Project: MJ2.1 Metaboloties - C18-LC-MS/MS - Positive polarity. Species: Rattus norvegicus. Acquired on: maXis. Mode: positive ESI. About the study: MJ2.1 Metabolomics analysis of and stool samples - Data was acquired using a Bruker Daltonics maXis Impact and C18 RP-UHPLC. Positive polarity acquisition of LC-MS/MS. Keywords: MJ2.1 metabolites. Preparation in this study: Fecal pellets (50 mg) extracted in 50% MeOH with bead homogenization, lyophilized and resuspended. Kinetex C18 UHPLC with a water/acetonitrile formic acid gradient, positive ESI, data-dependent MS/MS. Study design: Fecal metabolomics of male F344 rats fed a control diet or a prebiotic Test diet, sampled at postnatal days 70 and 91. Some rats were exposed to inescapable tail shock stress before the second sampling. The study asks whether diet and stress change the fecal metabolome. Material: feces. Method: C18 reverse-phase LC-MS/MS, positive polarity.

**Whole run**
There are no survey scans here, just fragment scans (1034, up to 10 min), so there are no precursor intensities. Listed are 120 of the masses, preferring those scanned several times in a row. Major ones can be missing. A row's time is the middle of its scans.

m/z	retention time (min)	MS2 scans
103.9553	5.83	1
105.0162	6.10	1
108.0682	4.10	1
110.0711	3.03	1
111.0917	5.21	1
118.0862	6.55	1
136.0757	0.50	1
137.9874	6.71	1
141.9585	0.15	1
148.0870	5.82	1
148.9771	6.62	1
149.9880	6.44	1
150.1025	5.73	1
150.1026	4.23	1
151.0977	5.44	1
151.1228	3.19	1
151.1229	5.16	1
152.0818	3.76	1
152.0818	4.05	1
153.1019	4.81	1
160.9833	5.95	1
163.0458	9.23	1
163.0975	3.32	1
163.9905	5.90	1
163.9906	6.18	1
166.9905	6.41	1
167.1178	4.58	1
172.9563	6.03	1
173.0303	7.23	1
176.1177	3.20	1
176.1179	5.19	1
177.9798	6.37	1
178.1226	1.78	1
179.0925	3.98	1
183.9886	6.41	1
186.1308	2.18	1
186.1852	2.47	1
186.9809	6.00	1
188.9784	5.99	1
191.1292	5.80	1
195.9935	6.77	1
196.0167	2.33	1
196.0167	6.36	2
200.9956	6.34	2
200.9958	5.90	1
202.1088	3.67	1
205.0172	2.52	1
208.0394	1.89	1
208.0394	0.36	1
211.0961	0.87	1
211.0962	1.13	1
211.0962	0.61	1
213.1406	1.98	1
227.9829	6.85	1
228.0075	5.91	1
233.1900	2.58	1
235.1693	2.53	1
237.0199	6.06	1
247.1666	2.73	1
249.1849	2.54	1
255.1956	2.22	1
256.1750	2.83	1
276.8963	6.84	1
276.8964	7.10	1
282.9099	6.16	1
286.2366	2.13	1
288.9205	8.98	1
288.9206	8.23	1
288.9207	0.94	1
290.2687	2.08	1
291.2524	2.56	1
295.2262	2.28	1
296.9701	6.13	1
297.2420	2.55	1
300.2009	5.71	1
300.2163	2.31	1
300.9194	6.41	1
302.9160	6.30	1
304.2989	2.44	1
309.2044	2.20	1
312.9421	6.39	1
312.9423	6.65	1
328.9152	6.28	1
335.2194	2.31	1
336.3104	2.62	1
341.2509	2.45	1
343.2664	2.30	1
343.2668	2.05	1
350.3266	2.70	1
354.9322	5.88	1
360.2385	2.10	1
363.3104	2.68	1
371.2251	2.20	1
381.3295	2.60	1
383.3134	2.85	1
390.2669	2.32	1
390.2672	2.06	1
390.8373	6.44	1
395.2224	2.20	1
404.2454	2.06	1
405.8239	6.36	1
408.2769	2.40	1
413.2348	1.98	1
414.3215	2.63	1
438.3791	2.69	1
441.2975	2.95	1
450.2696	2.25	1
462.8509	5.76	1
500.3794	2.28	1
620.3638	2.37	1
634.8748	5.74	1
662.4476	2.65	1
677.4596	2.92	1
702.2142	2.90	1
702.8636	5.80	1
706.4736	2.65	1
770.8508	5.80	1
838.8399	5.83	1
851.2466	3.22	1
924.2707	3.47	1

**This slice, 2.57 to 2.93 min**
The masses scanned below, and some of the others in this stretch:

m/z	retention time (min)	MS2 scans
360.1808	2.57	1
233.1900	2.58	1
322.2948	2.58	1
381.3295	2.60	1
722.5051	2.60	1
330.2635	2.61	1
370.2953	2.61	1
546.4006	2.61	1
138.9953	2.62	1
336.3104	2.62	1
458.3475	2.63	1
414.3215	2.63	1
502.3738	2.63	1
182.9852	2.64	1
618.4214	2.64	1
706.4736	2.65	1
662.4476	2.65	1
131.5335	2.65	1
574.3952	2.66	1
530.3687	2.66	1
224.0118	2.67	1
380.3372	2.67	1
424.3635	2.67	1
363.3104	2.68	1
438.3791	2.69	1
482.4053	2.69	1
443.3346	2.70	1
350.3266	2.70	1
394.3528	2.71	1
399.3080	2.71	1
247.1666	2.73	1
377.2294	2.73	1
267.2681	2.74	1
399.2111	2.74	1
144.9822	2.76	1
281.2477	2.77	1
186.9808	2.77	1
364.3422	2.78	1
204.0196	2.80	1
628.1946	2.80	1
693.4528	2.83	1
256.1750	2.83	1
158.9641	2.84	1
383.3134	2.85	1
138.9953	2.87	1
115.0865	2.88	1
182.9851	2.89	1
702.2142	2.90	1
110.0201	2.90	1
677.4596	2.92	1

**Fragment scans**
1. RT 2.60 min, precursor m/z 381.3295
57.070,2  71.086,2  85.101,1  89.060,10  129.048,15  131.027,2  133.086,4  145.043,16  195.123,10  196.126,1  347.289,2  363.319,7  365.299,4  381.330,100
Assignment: Losses from the precursor: H2O to 363.319. Small ions: 133.086 C6H13O3+, 89.060 C4H9O2+, 85.101 C6H13+, 71.086 C5H11+, 57.070 C4H9+. Commonly read as 133.086 (polyethylene glycol unit), 89.060 (polyethylene glycol unit), though other structures fit. No confident formula. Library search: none.

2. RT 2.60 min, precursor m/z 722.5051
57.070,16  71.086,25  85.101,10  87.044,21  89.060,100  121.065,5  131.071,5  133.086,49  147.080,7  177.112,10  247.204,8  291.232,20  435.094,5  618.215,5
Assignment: [M+NH4]+ of C37H68O12; a weak lead is CCCCCCCCCc1ccc(OCCOCCOCCOCCOCCOCCOCCOCCOCCOCCOCCO)cc1 or something close to it. Likely class: Phenol ethers.
Peak assignments:
291.232 = C19H31O2+
177.112 = C8H17O4+
147.080 = C10H11O+
133.086 = C6H13O3+
131.071 = C6H11O3+
121.065 = C8H9O+
89.060 = C4H9O2+
87.044 = C4H7O2+
85.101 = C6H13+
71.086 = C5H11+
57.070 = C4H9+
Chance of each structure for C37H68O12 [M+NH4]+:
CCCCCCCCCc1ccc(OCCOCCOCCOCCOCCOCCOCCOCCOCCOCCOCCO)cc1 (0.20)
CCCCCCC(C)(C)c1ccc(OCCOCCOCCOCCOCCOCCOCCOCCOCCOCCOCCO)cc1 (0.11)
CCC(C)CCC(CC)c1ccc(OCCOCCOCCOCCOCCOCCOCCOCCOCCOCCOCCO)cc1 (0.06)
something else (0.63)

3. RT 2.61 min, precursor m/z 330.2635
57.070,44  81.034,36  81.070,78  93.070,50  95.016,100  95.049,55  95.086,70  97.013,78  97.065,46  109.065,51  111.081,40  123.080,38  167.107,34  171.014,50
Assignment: Ion formula probably C18H36NO4+.
Peak assignments:
167.107 = C10H15O2+
123.080 = C8H11O+
111.081 = C7H11O+
109.065 = C7H9O+
97.065 = C6H9O+
95.086 = C7H11+
95.049 = C6H7O+
93.070 = C7H9+
81.070 = C6H9+
81.034 = C5H5O+
57.070 = C4H9+

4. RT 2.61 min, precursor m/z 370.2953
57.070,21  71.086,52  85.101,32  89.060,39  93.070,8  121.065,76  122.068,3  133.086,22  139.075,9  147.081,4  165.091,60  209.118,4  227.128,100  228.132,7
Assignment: C21H40NO4+; most likely C21H36O4 as [M+NH4]+. No structure assigned. Likely class: Phenol ethers.
Peak assignments:
227.128 = C12H19O4+
165.091 = C10H13O2+
139.075 = C8H11O2+
121.065 = C8H9O+
93.070 = C7H9+
85.101 = C6H13+
71.086 = C5H11+
57.070 = C4H9+
Chance of each structure for C21H36O4 [M+NH4]+:
CCCCCCC(C)(C)c1ccc(OCCOCCOCCO)cc1 (0.29)
something else (0.71)

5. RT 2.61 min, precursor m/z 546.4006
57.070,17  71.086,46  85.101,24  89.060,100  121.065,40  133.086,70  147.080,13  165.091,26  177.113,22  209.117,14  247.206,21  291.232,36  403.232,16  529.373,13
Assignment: [M+NH4]+ of C29H52O8; a weak lead is CCCCCCCCCc1ccc(OCCOCCOCCOCCOCCOCCOCCO)cc1 or something close to it.
Peak assignments:
529.373 = C29H53O8+ (NH3 lost)
403.232 = C20H35O8+
291.232 = C19H31O2+
247.206 = C17H27O+
209.117 = C12H17O3+
165.091 = C10H13O2+
147.080 = C10H11O+
121.065 = C8H9O+
85.101 = C6H13+
71.086 = C5H11+
57.070 = C4H9+
Chance of each structure for C29H52O8 [M+NH4]+:
CCCCCCCCCc1ccc(OCCOCCOCCOCCOCCOCCOCCO)cc1 (0.22)
CCCCCCC(C)(C)c1ccc(OCCOCCOCCOCCOCCOCCOCCO)cc1 (0.18)
something else (0.60)

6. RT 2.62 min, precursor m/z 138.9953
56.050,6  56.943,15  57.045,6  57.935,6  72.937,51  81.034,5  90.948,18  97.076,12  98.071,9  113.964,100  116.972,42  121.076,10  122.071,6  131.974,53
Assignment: Reads as inorganic or metal-containing ion.

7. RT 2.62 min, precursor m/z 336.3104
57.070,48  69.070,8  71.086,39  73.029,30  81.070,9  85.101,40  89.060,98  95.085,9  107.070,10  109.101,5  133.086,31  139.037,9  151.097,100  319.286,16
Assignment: [M+NH4]+ of C18H38O4: Triethylene Glycol Monododecyl Ether, CCCCCCCCCCCCOCCOCCOCCO, or an isomer much like it. Likely class: Organooxygen compounds.
Peak assignments:
319.286 = C18H39O4+ (NH3 lost)
151.097 = C6H15O4+
109.101 = C8H13+
107.070 = C4H11O3+
95.085 = C7H11+
85.101 = C6H13+
81.070 = C6H9+
73.029 = C3H5O2+
71.086 = C5H11+
69.070 = C5H9+
57.070 = C4H9+
Chance of each structure for C18H38O4 [M+NH4]+:
Triethylene Glycol Monododecyl Ether, CCCCCCCCCCCCOCCOCCOCCO (0.39)
2-[2-[2-(10-methylundecoxy)ethoxy]ethoxy]ethanol, CC(C)CCCCCCCCCOCCOCCOCCO (0.03)
something else (0.58)

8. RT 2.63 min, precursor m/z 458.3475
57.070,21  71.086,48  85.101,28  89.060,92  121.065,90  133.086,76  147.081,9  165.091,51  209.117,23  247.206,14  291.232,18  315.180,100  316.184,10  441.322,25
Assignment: C25H48NO6+; most likely C25H44O6 as [M+NH4]+. No structure assigned. Likely class: Benzene and substituted derivatives.
Peak assignments:
441.322 = C25H45O6+ (NH3 lost)
315.180 = C16H27O6+
247.206 = C17H27O+
209.117 = C12H17O3+
165.091 = C10H13O2+
147.081 = C10H11O+
121.065 = C8H9O+
85.101 = C6H13+
71.086 = C5H11+
57.070 = C4H9+
Chance of each structure for C25H44O6 [M+NH4]+:
CCCCCCC(C)(C)c1ccc(OCCOCCOCCOCCOCCO)cc1 (0.28)
CCCCCCCCCc1ccc(OCCOCCOCCOCCOCCO)cc1 (0.14)
something else (0.58)

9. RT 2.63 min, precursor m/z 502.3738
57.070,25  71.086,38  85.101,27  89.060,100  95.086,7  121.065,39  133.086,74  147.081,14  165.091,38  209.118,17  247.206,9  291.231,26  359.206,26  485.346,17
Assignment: Composition C27H52NO7+; not identified further. Likely class: Benzene and substituted derivatives.
Peak assignments:
485.346 = C27H49O7+ (NH3 lost)
359.206 = C18H31O7+
247.206 = C17H27O+
209.118 = C12H17O3+
165.091 = C10H13O2+
147.081 = C10H11O+
121.065 = C8H9O+
95.086 = C7H11+
85.101 = C6H13+
71.086 = C5H11+
57.070 = C4H9+

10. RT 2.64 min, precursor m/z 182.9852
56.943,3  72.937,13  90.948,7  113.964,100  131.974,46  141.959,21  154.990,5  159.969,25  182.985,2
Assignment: Reads as inorganic or metal-containing ion.

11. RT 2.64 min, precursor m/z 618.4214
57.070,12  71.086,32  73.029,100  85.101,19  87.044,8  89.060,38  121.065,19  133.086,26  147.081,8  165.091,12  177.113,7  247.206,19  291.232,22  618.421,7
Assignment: Level 3: related to the [M+NH4]+ ion of Nonoxynol-9, CCCCCCCCCc1ccc(OCCOCCOCCOCCOCCOCCOCCOCCOCCO)cc1, with -CH4 (-16.0313 Da). That gives C32H56O10 ([M+NH4]+). The formula is firmer than the structure.
Peak assignments:
618.421 = C32H60NO10+ (precursor)
291.232 = C19H31O2+
247.206 = C17H27O+
177.113 = C8H17O4+
165.091 = C10H13O2+
147.081 = C10H11O+
133.086 = C6H13O3+
121.065 = C8H9O+
89.060 = C4H9O2+
87.044 = C4H7O2+
85.101 = C6H13+
73.029 = C3H5O2+
71.086 = C5H11+
57.070 = C4H9+

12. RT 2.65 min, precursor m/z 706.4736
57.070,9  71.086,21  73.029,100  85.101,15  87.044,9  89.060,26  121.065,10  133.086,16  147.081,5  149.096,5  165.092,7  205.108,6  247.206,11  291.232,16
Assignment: C36H68NO12+; most likely C36H64O12 as [M+NH4]+. No structure assigned.
Peak assignments:
291.232 = C19H31O2+
247.206 = C17H27O+
205.108 = C9H17O5+
165.092 = C10H13O2+
149.096 = C10H13O+
147.081 = C10H11O+
133.086 = C6H13O3+
121.065 = C8H9O+
89.060 = C4H9O2+
87.044 = C4H7O2+
85.101 = C6H13+
73.029 = C3H5O2+
71.086 = C5H11+
57.070 = C4H9+
Chance of each structure for C36H64O12 [M+NH4]+:
CCCCCCCCCc1ccc(OCCOCCOCCOCCOCCOCCOCCOCCOCCOCCOC=O)cc1 (in silico) (0.15)
CCCCCCCCCc1ccc(OCCOCCOCCOCCOCCOCCOCCOCCOCCOCC(=O)OC)cc1 (0.08)
CCCCCCCCCc1ccc(OCCOCCOCCOCCOCCOCCOCCOCCOCCOCCC(=O)O)cc1 (0.07)
something else (0.70)

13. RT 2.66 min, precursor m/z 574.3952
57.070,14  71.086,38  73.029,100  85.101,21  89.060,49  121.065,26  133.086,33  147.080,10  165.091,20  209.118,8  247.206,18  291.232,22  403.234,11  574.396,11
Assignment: [M+NH4]+ of C30H52O9; a weak lead is CCCCCCCCCc1ccc(OCCOCCOCCOCCOCCOCCOCCC(=O)O)cc1 or something close to it.
Peak assignments:
574.396 = C30H56NO9+ (precursor)
403.234 = C20H35O8+
291.232 = C19H31O2+
247.206 = C17H27O+
209.118 = C12H17O3+
165.091 = C10H13O2+
147.080 = C10H11O+
133.086 = C6H13O3+
121.065 = C8H9O+
89.060 = C4H9O2+
85.101 = C6H13+
73.029 = C3H5O2+
71.086 = C5H11+
57.070 = C4H9+
Chance of each structure for C30H52O9 [M+NH4]+:
CCCCCCCCCc1ccc(OCCOCCOCCOCCOCCOCCOCCC(=O)O)cc1 (0.21)
CCCCCCCCCc1ccc(OCCOCCOCCOCCOCCOCCOCCOC=O)cc1 (in silico) (0.05)
something else (0.74)

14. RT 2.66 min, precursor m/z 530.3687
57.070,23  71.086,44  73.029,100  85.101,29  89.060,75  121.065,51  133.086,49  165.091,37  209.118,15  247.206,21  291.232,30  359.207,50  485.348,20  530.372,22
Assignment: [M+NH4]+ of C28H48O8; a weak lead is CCCCCCCCc1ccc(OCCOCCOCCOCCOCCOCCOCC=O)cc1 or something close to it.
Peak assignments:
530.372 = C28H52NO8+ (precursor)
485.348 = C27H49O7+ (CH3NO lost)
359.207 = C18H31O7+
291.232 = C19H31O2+
247.206 = C17H27O+
209.118 = C12H17O3+
165.091 = C10H13O2+
121.065 = C8H9O+
85.101 = C6H13+
73.029 = C3H5O2+
71.086 = C5H11+
57.070 = C4H9+

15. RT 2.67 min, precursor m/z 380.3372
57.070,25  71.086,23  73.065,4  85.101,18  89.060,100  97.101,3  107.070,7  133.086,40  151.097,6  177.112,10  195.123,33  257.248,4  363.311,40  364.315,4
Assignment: Likely 3,6,9,12-Tetraoxatetracosan-1-ol, CCCCCCCCCCCCOCCOCCOCCOCCO or a close isomer (C20H42O5, [M+NH4]+). Likely class: Organooxygen compounds.
Peak assignments:
363.311 = C20H43O5+ (NH3 lost)
195.123 = C8H19O5+
151.097 = C6H15O4+
107.070 = C4H11O3+
85.101 = C6H13+
71.086 = C5H11+
57.070 = C4H9+

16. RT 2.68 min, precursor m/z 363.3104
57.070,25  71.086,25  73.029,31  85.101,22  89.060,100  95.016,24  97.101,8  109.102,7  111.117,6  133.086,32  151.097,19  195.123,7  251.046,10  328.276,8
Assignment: Comes out with scan 15, and together they fit one molecule, C20H42O5, as [M+NH4]+ there and [M+H]+ here. Likely 3,6,9,12-Tetraoxatetracosan-1-ol, CCCCCCCCCCCCOCCOCCOCCOCCO or a close isomer (C20H42O5, [M+H]+). Likely class: Organooxygen compounds.
Peak assignments:
195.123 = C8H19O5+
151.097 = C6H15O4+
111.117 = C8H15+
109.102 = C8H13+
97.101 = C7H13+
85.101 = C6H13+
73.029 = C3H5O2+
71.086 = C5H11+
57.070 = C4H9+

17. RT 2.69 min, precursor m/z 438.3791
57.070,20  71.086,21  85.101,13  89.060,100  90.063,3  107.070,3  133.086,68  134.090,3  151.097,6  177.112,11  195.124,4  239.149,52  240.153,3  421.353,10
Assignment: C23H52NO6+; most likely C23H48O6 as [M+NH4]+. No structure assigned. Likely class: Organooxygen compounds.
Peak assignments:
421.353 = C23H49O6+ (NH3 lost)
239.149 = C10H23O6+
195.124 = C8H19O5+
151.097 = C6H15O4+
85.101 = C6H13+
71.086 = C5H11+
57.070 = C4H9+

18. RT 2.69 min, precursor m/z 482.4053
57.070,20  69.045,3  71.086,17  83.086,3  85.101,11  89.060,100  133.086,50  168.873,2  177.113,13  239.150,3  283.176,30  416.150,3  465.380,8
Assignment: C25H56NO7+; most likely C25H52O7 as [M+NH4]+. No structure assigned. Likely class: Organooxygen compounds.
Peak assignments:
465.380 = C25H53O7+ (NH3 lost)
283.176 = C12H27O7+
85.101 = C6H13+
71.086 = C5H11+
57.070 = C4H9+

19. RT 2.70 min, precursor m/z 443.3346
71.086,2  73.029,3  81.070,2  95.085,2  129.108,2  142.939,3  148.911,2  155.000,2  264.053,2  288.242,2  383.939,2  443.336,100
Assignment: Comes out with scan 17, and together they fit one molecule, C23H48O6, as [M+NH4]+ there and [M+Na]+ here. That would make the ion C23H48NaO6+.

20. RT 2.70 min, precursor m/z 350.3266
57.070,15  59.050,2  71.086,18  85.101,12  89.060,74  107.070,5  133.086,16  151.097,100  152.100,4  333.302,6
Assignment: [M+NH4]+ of C19H40O4; a weak lead is 2-[2-(2-tridecoxyethoxy)ethoxy]ethanol, CCCCCCCCCCCCCOCCOCCOCCO or something close to it. Likely class: Organooxygen compounds.
Peak assignments:
151.097 = C6H15O4+
107.070 = C4H11O3+
85.101 = C6H13+
71.086 = C5H11+
57.070 = C4H9+

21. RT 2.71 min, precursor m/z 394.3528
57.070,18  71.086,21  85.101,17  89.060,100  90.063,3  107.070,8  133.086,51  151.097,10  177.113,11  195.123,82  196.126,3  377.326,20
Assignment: C21H48NO5+; most likely C21H44O5 as [M+NH4]+. No structure assigned. Likely class: Organooxygen compounds.
Peak assignments:
377.326 = C21H45O5+ (NH3 lost)
195.123 = C8H19O5+
151.097 = C6H15O4+
107.070 = C4H11O3+
85.101 = C6H13+
71.086 = C5H11+
57.070 = C4H9+

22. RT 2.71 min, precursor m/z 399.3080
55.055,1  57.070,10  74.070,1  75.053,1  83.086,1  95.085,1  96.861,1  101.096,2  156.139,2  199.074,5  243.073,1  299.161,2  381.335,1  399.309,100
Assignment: Elutes with scan 21, and the two masses fit one molecule, C21H44O5, as [M+NH4]+ there and [M+Na]+ here. So this ion is probably C21H44NaO5+.
Peak assignments:
399.309 = C21H44NaO5+ (precursor)
101.096 = C6H13O+
95.085 = C7H11+
83.086 = C6H11+
57.070 = C4H9+
55.055 = C4H7+

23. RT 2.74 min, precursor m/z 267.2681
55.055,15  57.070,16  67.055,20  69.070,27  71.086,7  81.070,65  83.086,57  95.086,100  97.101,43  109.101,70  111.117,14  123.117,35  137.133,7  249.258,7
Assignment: A weak lead: FOH 18:2, C18H34O, [M+H]+.
Peak assignments:
249.258 = C18H33+ (H2O lost)
137.133 = C10H17+
123.117 = C9H15+
111.117 = C8H15+
109.101 = C8H13+
97.101 = C7H13+
95.086 = C7H11+
83.086 = C6H11+
81.070 = C6H9+
71.086 = C5H11+
69.070 = C5H9+
67.055 = C5H7+
57.070 = C4H9+
55.055 = C4H7+

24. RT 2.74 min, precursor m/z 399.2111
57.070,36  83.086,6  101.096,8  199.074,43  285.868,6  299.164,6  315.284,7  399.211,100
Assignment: Small ions: 101.096 C6H13O+, 83.086 C6H11+, 57.070 C4H9+. No confident formula. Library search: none.

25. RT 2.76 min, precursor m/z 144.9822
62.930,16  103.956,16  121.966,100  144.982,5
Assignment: Reads as inorganic or metal-containing ion.

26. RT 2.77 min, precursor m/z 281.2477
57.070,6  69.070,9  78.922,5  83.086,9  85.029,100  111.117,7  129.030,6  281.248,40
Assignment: Ion formula probably C18H33O2+.
Peak assignments:
281.248 = C18H33O2+ (precursor)
111.117 = C8H15+
85.029 = C4H5O2+
83.086 = C6H11+
69.070 = C5H9+
57.070 = C4H9+

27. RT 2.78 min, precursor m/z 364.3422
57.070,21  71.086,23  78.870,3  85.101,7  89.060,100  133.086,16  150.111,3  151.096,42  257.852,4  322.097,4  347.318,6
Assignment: Likely 2-[2-(2-tetradecoxyethoxy)ethoxy]ethanol, CCCCCCCCCCCCCCOCCOCCOCCO or a close isomer (C20H42O4, [M+NH4]+). Likely class: Organooxygen compounds.
Peak assignments:
151.096 = C6H15O4+
85.101 = C6H13+
71.086 = C5H11+
57.070 = C4H9+

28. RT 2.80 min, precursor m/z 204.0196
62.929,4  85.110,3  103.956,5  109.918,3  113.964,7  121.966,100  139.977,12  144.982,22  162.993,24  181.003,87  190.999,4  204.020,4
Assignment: Reads as metal adduct ion.

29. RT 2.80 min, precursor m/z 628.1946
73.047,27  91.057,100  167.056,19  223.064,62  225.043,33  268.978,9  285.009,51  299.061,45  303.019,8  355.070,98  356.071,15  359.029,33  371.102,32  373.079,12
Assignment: Reads as siloxane background ion.

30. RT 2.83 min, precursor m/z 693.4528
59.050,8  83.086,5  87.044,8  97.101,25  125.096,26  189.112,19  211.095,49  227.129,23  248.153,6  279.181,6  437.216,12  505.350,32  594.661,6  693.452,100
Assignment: Ion formula probably C37H66NaO10+.
Peak assignments:
693.452 = C37H66NaO10+ (precursor)
437.216 = C21H34NaO8+
279.181 = C13H27O6+
227.129 = C12H19O4+
211.095 = C9H16NaO4+
189.112 = C9H17O4+
125.096 = C8H13O+
97.101 = C7H13+
87.044 = C4H7O2+
83.086 = C6H11+
59.050 = C3H7O+

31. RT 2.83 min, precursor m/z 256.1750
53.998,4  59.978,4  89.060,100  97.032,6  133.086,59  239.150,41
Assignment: Likely pentaethylene glycol, OCCOCCOCCOCCOCCO or a close isomer (C10H22O6, [M+NH4]+).
Peak assignments:
239.150 = C10H23O6+ (NH3 lost)
133.086 = C6H13O3+
89.060 = C4H9O2+
Chance of each structure for C10H22O6 [M+NH4]+:
pentaethylene glycol, OCCOCCOCCOCCOCCO (0.45)
something else (0.55)

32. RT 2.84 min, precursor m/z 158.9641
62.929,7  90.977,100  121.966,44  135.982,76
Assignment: Reads as salt cluster ion.

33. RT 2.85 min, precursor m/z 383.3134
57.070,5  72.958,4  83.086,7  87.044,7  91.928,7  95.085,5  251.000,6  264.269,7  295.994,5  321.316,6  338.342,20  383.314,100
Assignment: Small ions: 95.085 C7H11+, 87.044 C4H7O2+, 83.086 C6H11+, 57.070 C4H9+. No confident formula. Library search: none.

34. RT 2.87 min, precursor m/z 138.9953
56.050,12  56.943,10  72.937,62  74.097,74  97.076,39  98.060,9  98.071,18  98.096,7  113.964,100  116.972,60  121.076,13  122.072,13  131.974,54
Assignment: Reads as inorganic or metal-containing ion.

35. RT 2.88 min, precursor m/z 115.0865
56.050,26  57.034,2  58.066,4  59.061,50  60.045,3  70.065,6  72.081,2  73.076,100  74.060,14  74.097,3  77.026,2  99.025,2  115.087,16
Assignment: C5H11N2O+; most likely C5H10N2O as [M+H]+. No structure assigned.
Peak assignments:
115.087 = C5H11N2O+ (precursor)
74.060 = C3H8NO+ (C2H3N lost)
73.076 = C3H9N2+ (C2H2O lost)
70.065 = C4H8N+ (CH3NO lost)
59.061 = C2H7N2+ (C3H4O lost)
56.050 = C3H6N+ (C2H5NO lost)
Chance of each structure for C5H10N2O [M+H]+:
N-(1-aminopropylidene)acetamide, CCC(N)=NC(C)=O (0.06)
N-ethanimidoyl-N-methylacetamide, CC(=N)N(C)C(C)=O (0.05)
something else (0.89)

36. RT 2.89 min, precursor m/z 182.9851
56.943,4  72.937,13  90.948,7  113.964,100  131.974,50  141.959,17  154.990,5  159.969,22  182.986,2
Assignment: Reads as inorganic or metal-containing ion.

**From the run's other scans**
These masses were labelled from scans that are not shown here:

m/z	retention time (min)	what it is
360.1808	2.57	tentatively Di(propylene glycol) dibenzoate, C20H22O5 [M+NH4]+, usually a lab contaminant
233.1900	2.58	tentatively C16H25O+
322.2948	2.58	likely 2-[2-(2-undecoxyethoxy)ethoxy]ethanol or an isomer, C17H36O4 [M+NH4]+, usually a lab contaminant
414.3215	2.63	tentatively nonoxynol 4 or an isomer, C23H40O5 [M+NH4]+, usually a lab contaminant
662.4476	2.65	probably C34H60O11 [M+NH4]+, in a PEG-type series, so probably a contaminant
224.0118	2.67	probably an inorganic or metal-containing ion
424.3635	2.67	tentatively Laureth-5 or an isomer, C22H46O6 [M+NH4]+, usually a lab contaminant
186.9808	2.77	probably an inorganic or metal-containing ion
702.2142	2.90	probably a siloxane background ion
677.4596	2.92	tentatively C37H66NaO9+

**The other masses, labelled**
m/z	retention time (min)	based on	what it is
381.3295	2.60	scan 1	unknown
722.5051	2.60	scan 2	tentatively CCCCCCCCCc1ccc(OCCOCCOCCOCCOCCOCCOCCOCCOCCOCCOCCO)cc1 or an isomer, C37H68O12 [M+NH4]+, usually a lab contaminant
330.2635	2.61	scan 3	tentatively C18H36NO4+
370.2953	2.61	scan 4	probably C21H36O4 [M+NH4]+, in a PEG-type series, so probably a contaminant
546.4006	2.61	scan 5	tentatively CCCCCCCCCc1ccc(OCCOCCOCCOCCOCCOCCOCCO)cc1 or an isomer, C29H52O8 [M+NH4]+, usually a lab contaminant
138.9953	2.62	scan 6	probably an inorganic or metal-containing ion
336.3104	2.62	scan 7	Triethylene Glycol Monododecyl Ether or an isomer, C18H38O4 [M+NH4]+, usually a lab contaminant
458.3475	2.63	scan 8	probably C25H44O6 [M+NH4]+, in a PEG-type series, so probably a contaminant
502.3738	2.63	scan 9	C27H52NO7+, in a PEG-type series, so probably a contaminant
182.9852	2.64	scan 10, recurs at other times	probably an inorganic or metal-containing ion (perhaps background, or a peak's tail)
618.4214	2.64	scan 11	probably C32H56O10 [M+NH4]+, in a PEG-type series, so probably a contaminant
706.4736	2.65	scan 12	probably C36H64O12 [M+NH4]+, in a PEG-type series, so probably a contaminant
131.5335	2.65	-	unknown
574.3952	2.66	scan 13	tentatively CCCCCCCCCc1ccc(OCCOCCOCCOCCOCCOCCOCCC(=O)O)cc1 or an isomer, C30H52O9 [M+NH4]+, usually a lab contaminant
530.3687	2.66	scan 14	tentatively CCCCCCCCc1ccc(OCCOCCOCCOCCOCCOCCOCC=O)cc1 or an isomer, C28H48O8 [M+NH4]+, usually a lab contaminant
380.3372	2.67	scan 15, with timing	probably [M+NH4]+ of the molecule that gives 363.3104 (likely 3,6,9,12-Tetraoxatetracosan-1-ol or an isomer), usually a lab contaminant
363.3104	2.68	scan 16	likely 3,6,9,12-Tetraoxatetracosan-1-ol or an isomer, C20H42O5 [M+H]+, usually a lab contaminant
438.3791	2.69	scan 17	probably C23H48O6 [M+NH4]+
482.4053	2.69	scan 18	probably C25H52O7 [M+NH4]+
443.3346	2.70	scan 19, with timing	probably [M+Na]+ of the molecule that gives 438.3791 (C23H48O6)
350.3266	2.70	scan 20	tentatively 2-[2-(2-tridecoxyethoxy)ethoxy]ethanol or an isomer, C19H40O4 [M+NH4]+, usually a lab contaminant
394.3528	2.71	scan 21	probably C21H44O5 [M+NH4]+
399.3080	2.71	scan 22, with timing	probably [M+Na]+ of the molecule that gives 394.3528 (C21H44O5)
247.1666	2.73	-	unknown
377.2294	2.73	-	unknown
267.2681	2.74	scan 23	tentatively FOH 18:2, C18H34O [M+H]+
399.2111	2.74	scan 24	unknown
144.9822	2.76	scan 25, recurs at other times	probably an inorganic or metal-containing ion (perhaps background, or a peak's tail)
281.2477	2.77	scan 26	tentatively C18H33O2+
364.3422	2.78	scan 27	likely 2-[2-(2-tetradecoxyethoxy)ethoxy]ethanol or an isomer, C20H42O4 [M+NH4]+, usually a lab contaminant
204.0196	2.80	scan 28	probably a metal adduct ion
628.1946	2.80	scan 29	probably a siloxane background ion
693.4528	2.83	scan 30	tentatively C37H66NaO10+
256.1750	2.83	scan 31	likely pentaethylene glycol or an isomer, C10H22O6 [M+NH4]+, usually a lab contaminant
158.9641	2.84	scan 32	probably a salt cluster ion
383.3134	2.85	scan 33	unknown
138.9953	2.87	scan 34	probably an inorganic or metal-containing ion
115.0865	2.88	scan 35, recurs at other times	probably C5H10N2O [M+H]+ (perhaps background, or a peak's tail)
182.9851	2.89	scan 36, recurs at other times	probably an inorganic or metal-containing ion (perhaps background, or a peak's tail)
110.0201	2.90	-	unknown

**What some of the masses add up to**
- At 2.68 min, 2 masses probably come from one molecule, likely 3,6,9,12-Tetraoxatetracosan-1-ol or an isomer (C20H42O5), usually a lab contaminant: 363.3104 [M+H]+ and 380.3372 [M+NH4]+.
- At 2.69 min, 2 masses probably come from one molecule, C23H48O6: 438.3791 [M+NH4]+ and 443.3346 [M+Na]+.
- At 2.71 min, 2 masses probably come from one molecule, C21H44O5: 394.3528 [M+NH4]+ and 399.3080 [M+Na]+.